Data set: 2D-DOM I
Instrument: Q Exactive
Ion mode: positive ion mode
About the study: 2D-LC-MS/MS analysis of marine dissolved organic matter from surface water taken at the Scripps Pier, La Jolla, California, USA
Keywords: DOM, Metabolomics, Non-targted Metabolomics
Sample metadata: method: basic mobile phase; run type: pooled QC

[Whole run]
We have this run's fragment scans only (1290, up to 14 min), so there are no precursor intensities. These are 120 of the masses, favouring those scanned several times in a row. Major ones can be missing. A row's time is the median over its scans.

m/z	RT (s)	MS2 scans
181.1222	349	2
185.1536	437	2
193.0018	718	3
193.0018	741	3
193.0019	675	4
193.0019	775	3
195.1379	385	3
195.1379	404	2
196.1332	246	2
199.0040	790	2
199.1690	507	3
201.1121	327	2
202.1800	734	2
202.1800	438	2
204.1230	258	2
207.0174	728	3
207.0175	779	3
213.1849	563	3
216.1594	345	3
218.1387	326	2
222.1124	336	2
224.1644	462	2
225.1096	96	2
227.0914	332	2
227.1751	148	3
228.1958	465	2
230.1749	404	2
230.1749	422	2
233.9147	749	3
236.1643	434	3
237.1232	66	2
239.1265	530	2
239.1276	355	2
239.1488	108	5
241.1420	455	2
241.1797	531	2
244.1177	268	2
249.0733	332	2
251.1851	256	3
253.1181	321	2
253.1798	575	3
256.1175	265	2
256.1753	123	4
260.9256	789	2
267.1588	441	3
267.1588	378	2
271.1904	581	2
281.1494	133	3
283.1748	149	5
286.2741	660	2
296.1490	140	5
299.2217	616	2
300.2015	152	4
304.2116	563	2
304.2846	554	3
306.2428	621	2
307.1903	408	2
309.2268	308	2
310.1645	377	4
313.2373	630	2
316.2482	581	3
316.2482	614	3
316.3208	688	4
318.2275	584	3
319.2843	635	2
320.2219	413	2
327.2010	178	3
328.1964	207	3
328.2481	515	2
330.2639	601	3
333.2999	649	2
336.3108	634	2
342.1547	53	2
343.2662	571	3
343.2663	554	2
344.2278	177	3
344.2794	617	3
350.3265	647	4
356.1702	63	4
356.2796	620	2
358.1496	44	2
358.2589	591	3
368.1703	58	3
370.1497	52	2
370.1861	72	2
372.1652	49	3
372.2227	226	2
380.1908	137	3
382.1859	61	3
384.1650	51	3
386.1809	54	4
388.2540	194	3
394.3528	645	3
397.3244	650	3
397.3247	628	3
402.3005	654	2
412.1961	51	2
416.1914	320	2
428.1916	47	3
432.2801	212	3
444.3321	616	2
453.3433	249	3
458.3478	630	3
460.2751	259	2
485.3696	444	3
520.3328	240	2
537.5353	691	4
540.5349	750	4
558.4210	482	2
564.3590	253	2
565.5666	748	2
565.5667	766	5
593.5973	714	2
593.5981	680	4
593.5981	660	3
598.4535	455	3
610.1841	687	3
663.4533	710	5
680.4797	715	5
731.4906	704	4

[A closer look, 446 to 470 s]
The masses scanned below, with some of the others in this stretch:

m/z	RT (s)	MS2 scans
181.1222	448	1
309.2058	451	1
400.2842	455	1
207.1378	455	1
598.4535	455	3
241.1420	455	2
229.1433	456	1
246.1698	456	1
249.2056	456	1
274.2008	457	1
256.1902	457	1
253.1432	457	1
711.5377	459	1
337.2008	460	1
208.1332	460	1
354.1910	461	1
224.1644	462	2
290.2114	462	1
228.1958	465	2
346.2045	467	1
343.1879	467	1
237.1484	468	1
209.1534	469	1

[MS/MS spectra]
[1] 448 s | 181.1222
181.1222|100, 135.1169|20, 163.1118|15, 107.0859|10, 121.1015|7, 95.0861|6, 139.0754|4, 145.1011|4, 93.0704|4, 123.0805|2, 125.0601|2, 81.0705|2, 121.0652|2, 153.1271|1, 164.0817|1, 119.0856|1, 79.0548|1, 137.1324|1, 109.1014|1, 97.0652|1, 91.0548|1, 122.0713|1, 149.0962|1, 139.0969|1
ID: [M+H]+, C11H16O2, CC1(C)CCCC2(C)OC(=O)C=C12, Dihydroactinidiolide [level 2]

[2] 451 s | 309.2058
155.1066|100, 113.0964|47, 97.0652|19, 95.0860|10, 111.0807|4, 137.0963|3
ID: Ion formula C18H29O4+; adduct and structure open. Confidence 0.99.

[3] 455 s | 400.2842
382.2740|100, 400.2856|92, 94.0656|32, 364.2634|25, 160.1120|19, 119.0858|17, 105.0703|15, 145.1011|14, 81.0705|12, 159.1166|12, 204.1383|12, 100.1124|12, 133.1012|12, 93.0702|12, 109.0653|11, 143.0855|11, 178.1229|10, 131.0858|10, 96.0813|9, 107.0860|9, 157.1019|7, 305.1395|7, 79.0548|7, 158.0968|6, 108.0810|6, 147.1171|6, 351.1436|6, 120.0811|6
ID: Ion C25H38NO3+, likely [M+H]+ of C25H37NO3; structure open. Confidence 0.82.

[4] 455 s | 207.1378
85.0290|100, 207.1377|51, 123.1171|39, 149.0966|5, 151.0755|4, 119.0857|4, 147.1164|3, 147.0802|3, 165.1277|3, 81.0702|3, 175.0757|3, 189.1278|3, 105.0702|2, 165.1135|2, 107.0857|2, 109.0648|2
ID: Ion formula C13H19O2+; adduct and structure open. Confidence 1.00.

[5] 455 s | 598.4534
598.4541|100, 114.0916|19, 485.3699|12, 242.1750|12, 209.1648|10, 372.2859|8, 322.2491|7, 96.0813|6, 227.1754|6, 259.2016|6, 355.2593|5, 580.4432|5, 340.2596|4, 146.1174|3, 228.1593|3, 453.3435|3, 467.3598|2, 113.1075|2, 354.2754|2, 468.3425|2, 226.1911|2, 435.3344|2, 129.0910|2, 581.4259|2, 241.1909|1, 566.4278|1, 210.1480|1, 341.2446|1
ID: Ion C31H60N5O6+, likely [M+H]+ of C31H59N5O6; structure open. Confidence 0.99.
Ranked candidates for C31H59N5O6 [M+H]+:
COC(=O)CCCCCNC(=O)CCCCCNC(=O)CCCCCNC(=O)CCCCCNC(=O)CCCCCN (in silico) 18%
none of these 82%

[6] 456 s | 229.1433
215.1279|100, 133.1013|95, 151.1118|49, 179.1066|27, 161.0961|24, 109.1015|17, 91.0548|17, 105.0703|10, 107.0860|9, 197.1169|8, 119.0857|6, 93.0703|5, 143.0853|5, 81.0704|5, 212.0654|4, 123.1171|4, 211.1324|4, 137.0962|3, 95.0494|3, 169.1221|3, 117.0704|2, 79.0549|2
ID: Fragments: 215.1279 C11H19O4+, 179.1066 C11H15O2+, 151.1118 C10H15O+, 133.1013 C10H13+. Ion C12H21O4+, likely [M+H]+ of C12H20O4; structure open. Confidence 0.99.

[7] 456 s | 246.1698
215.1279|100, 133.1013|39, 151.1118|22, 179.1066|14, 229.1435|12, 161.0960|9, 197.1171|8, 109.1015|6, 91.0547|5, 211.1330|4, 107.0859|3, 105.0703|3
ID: Comes out with scan 6, and together they fit one molecule, C12H20O4, as [M+H]+ there and [M+NH4]+ here. The ion is then C12H24NO4+.

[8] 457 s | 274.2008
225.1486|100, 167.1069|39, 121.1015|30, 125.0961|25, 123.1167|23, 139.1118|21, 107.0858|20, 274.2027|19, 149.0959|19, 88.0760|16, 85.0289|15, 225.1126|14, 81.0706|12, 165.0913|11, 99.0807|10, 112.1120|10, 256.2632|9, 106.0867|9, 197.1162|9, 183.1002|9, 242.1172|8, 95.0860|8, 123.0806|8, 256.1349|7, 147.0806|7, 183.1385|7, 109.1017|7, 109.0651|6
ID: Peaks explained: 225.1486 C13H21O3+, 121.1015 C9H13+. Ion C14H28NO4+, likely [M+NH4]+ of C14H24O4; structure open. Confidence 0.89.

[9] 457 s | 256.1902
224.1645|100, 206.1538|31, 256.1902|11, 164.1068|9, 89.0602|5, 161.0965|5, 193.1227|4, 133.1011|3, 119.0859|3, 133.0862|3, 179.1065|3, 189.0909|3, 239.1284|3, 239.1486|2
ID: Ion formula C14H26NO3+; adduct and structure open. Confidence 1.00.

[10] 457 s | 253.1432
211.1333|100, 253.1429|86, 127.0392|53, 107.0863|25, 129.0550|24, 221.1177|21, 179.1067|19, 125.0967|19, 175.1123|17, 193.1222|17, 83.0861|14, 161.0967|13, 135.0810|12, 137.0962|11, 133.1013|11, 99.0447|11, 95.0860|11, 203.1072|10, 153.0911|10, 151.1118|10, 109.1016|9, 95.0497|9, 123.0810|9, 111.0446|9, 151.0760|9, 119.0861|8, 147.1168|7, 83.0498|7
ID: Ion formula C14H21O4+; adduct and structure open. Confidence 1.00.

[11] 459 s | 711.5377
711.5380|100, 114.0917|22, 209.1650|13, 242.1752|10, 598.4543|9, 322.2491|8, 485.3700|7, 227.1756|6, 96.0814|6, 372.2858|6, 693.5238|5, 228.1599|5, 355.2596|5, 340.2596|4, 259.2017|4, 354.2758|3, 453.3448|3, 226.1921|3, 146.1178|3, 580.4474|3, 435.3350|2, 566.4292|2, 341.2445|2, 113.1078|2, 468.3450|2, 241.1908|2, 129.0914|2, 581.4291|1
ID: Ion C37H71N6O7+, likely [M+H]+ of C37H70N6O7; structure open. Confidence 0.77.
Ranked candidates for C37H70N6O7 [M+H]+:
COC(=O)CCCCCNC(=O)CCCCCNC(=O)CCCCCNC(=O)CCCCCNC(=O)CCCCCNC(=O)CCCCCN (in silico) 17%
none of these 83%

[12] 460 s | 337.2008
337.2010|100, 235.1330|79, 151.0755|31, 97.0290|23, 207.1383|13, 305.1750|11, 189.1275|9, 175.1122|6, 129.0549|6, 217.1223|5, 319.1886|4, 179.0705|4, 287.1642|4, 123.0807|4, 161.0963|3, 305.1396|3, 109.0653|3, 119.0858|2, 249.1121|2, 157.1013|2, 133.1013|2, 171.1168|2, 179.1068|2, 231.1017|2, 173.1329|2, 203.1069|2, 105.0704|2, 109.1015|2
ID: Ion C19H29O5+, likely [M+H]+ of C19H28O5; structure open. Confidence 0.83.

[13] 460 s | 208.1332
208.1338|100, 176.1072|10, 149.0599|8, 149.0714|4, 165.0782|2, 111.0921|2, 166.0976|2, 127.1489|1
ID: Ion formula C12H18NO2+; adduct and structure open. Confidence 0.95.

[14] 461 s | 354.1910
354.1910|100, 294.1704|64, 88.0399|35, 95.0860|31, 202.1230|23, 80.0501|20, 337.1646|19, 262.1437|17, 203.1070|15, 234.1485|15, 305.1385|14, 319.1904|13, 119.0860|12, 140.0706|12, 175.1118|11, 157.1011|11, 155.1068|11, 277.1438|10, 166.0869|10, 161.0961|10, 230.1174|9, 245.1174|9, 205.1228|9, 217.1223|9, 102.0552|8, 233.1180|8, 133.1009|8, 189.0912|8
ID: Ion formula C18H28NO6+; adduct and structure open. Confidence 0.99.

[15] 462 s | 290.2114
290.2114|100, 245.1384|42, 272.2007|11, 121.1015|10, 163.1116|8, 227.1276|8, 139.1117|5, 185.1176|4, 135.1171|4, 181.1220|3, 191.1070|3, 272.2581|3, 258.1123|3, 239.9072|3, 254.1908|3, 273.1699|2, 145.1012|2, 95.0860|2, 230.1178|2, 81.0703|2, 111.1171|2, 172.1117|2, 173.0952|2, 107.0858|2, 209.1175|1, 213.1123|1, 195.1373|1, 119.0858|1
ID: Mass differences fit H2O to 272.2007. Assigned ions: 272.2007 C18H26NO+, 181.1220 C11H17O2+, 163.1116 C11H15O+, 139.1117 C9H15O+, 135.1171 C10H15+, 121.1015 C9H13+. Ion formula C18H28NO2+; adduct and structure open.

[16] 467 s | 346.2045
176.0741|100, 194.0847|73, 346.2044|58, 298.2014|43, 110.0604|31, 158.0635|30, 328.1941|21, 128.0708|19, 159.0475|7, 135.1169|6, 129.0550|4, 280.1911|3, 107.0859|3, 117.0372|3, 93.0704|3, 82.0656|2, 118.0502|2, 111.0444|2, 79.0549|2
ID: Ion formula probably C17H32NO4S+. Confidence 0.87.

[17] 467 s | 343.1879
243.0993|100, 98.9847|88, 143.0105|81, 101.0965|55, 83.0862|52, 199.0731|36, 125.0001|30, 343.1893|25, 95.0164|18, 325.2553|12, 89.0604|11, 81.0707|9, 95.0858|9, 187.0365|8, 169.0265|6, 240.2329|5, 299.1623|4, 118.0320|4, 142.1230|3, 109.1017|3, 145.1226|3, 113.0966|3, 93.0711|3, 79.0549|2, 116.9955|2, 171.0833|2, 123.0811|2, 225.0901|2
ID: Assigned ions: 243.0993 C8H20O6P+, 98.9847 H4O4P+. [M+H]+ of C14H31O7P; best candidate, uncertain: bis(2-butoxyethyl) 2-hydroxyethyl phosphate, CCCCOCCOP(=O)(OCCO)OCCOCCCC. Confidence 0.63. Likely class: Organic phosphoric acids and derivatives.
Ranked candidates for C14H31O7P [M+H]+:
bis(2-butoxyethyl) 2-hydroxyethyl phosphate, CCCCOCCOP(=O)(OCCO)OCCOCCCC 63%
CCCCOCCOCCOP(=O)(O)OCCOCCCC (in silico) 5%
none of these 32%

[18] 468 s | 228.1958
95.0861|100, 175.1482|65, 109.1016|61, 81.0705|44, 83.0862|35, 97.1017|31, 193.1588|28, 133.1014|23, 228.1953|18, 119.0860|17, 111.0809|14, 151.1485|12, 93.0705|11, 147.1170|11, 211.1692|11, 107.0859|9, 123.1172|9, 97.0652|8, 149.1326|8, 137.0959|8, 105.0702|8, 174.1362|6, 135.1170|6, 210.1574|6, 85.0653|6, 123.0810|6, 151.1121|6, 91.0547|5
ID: Ion formula C13H26NO2+; adduct and structure open. Confidence 1.00.

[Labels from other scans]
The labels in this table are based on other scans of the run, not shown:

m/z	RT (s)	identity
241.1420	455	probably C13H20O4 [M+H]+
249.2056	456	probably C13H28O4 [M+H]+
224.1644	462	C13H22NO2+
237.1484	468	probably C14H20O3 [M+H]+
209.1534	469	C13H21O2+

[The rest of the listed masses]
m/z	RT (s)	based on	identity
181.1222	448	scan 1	putatively Dihydroactinidiolide, C11H16O2 [M+H]+
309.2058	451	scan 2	C18H29O4+
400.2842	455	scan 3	probably C25H37NO3 [M+H]+
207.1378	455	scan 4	C13H19O2+
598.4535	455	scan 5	probably C31H59N5O6 [M+H]+
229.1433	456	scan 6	probably C12H20O4 [M+H]+
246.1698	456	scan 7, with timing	probably [M+NH4]+ of the molecule that gives 229.1433 (C12H20O4)
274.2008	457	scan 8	probably C14H24O4 [M+NH4]+
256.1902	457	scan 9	C14H26NO3+
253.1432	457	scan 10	C14H21O4+
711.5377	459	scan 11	probably C37H70N6O7 [M+H]+
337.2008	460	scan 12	probably C19H28O5 [M+H]+
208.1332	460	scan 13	C12H18NO2+
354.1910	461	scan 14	C18H28NO6+
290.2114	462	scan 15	probably C18H28NO2+
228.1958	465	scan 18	C13H26NO2+
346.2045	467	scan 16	tentatively C17H32NO4S+
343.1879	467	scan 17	tentatively bis(2-butoxyethyl) 2-hydroxyethyl phosphate, C14H31O7P [M+H]+, usually a lab contaminant

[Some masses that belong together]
- At 456 s, 2 masses probably come from one molecule, C12H20O4: 229.1433 [M+H]+ and 246.1698 [M+NH4]+.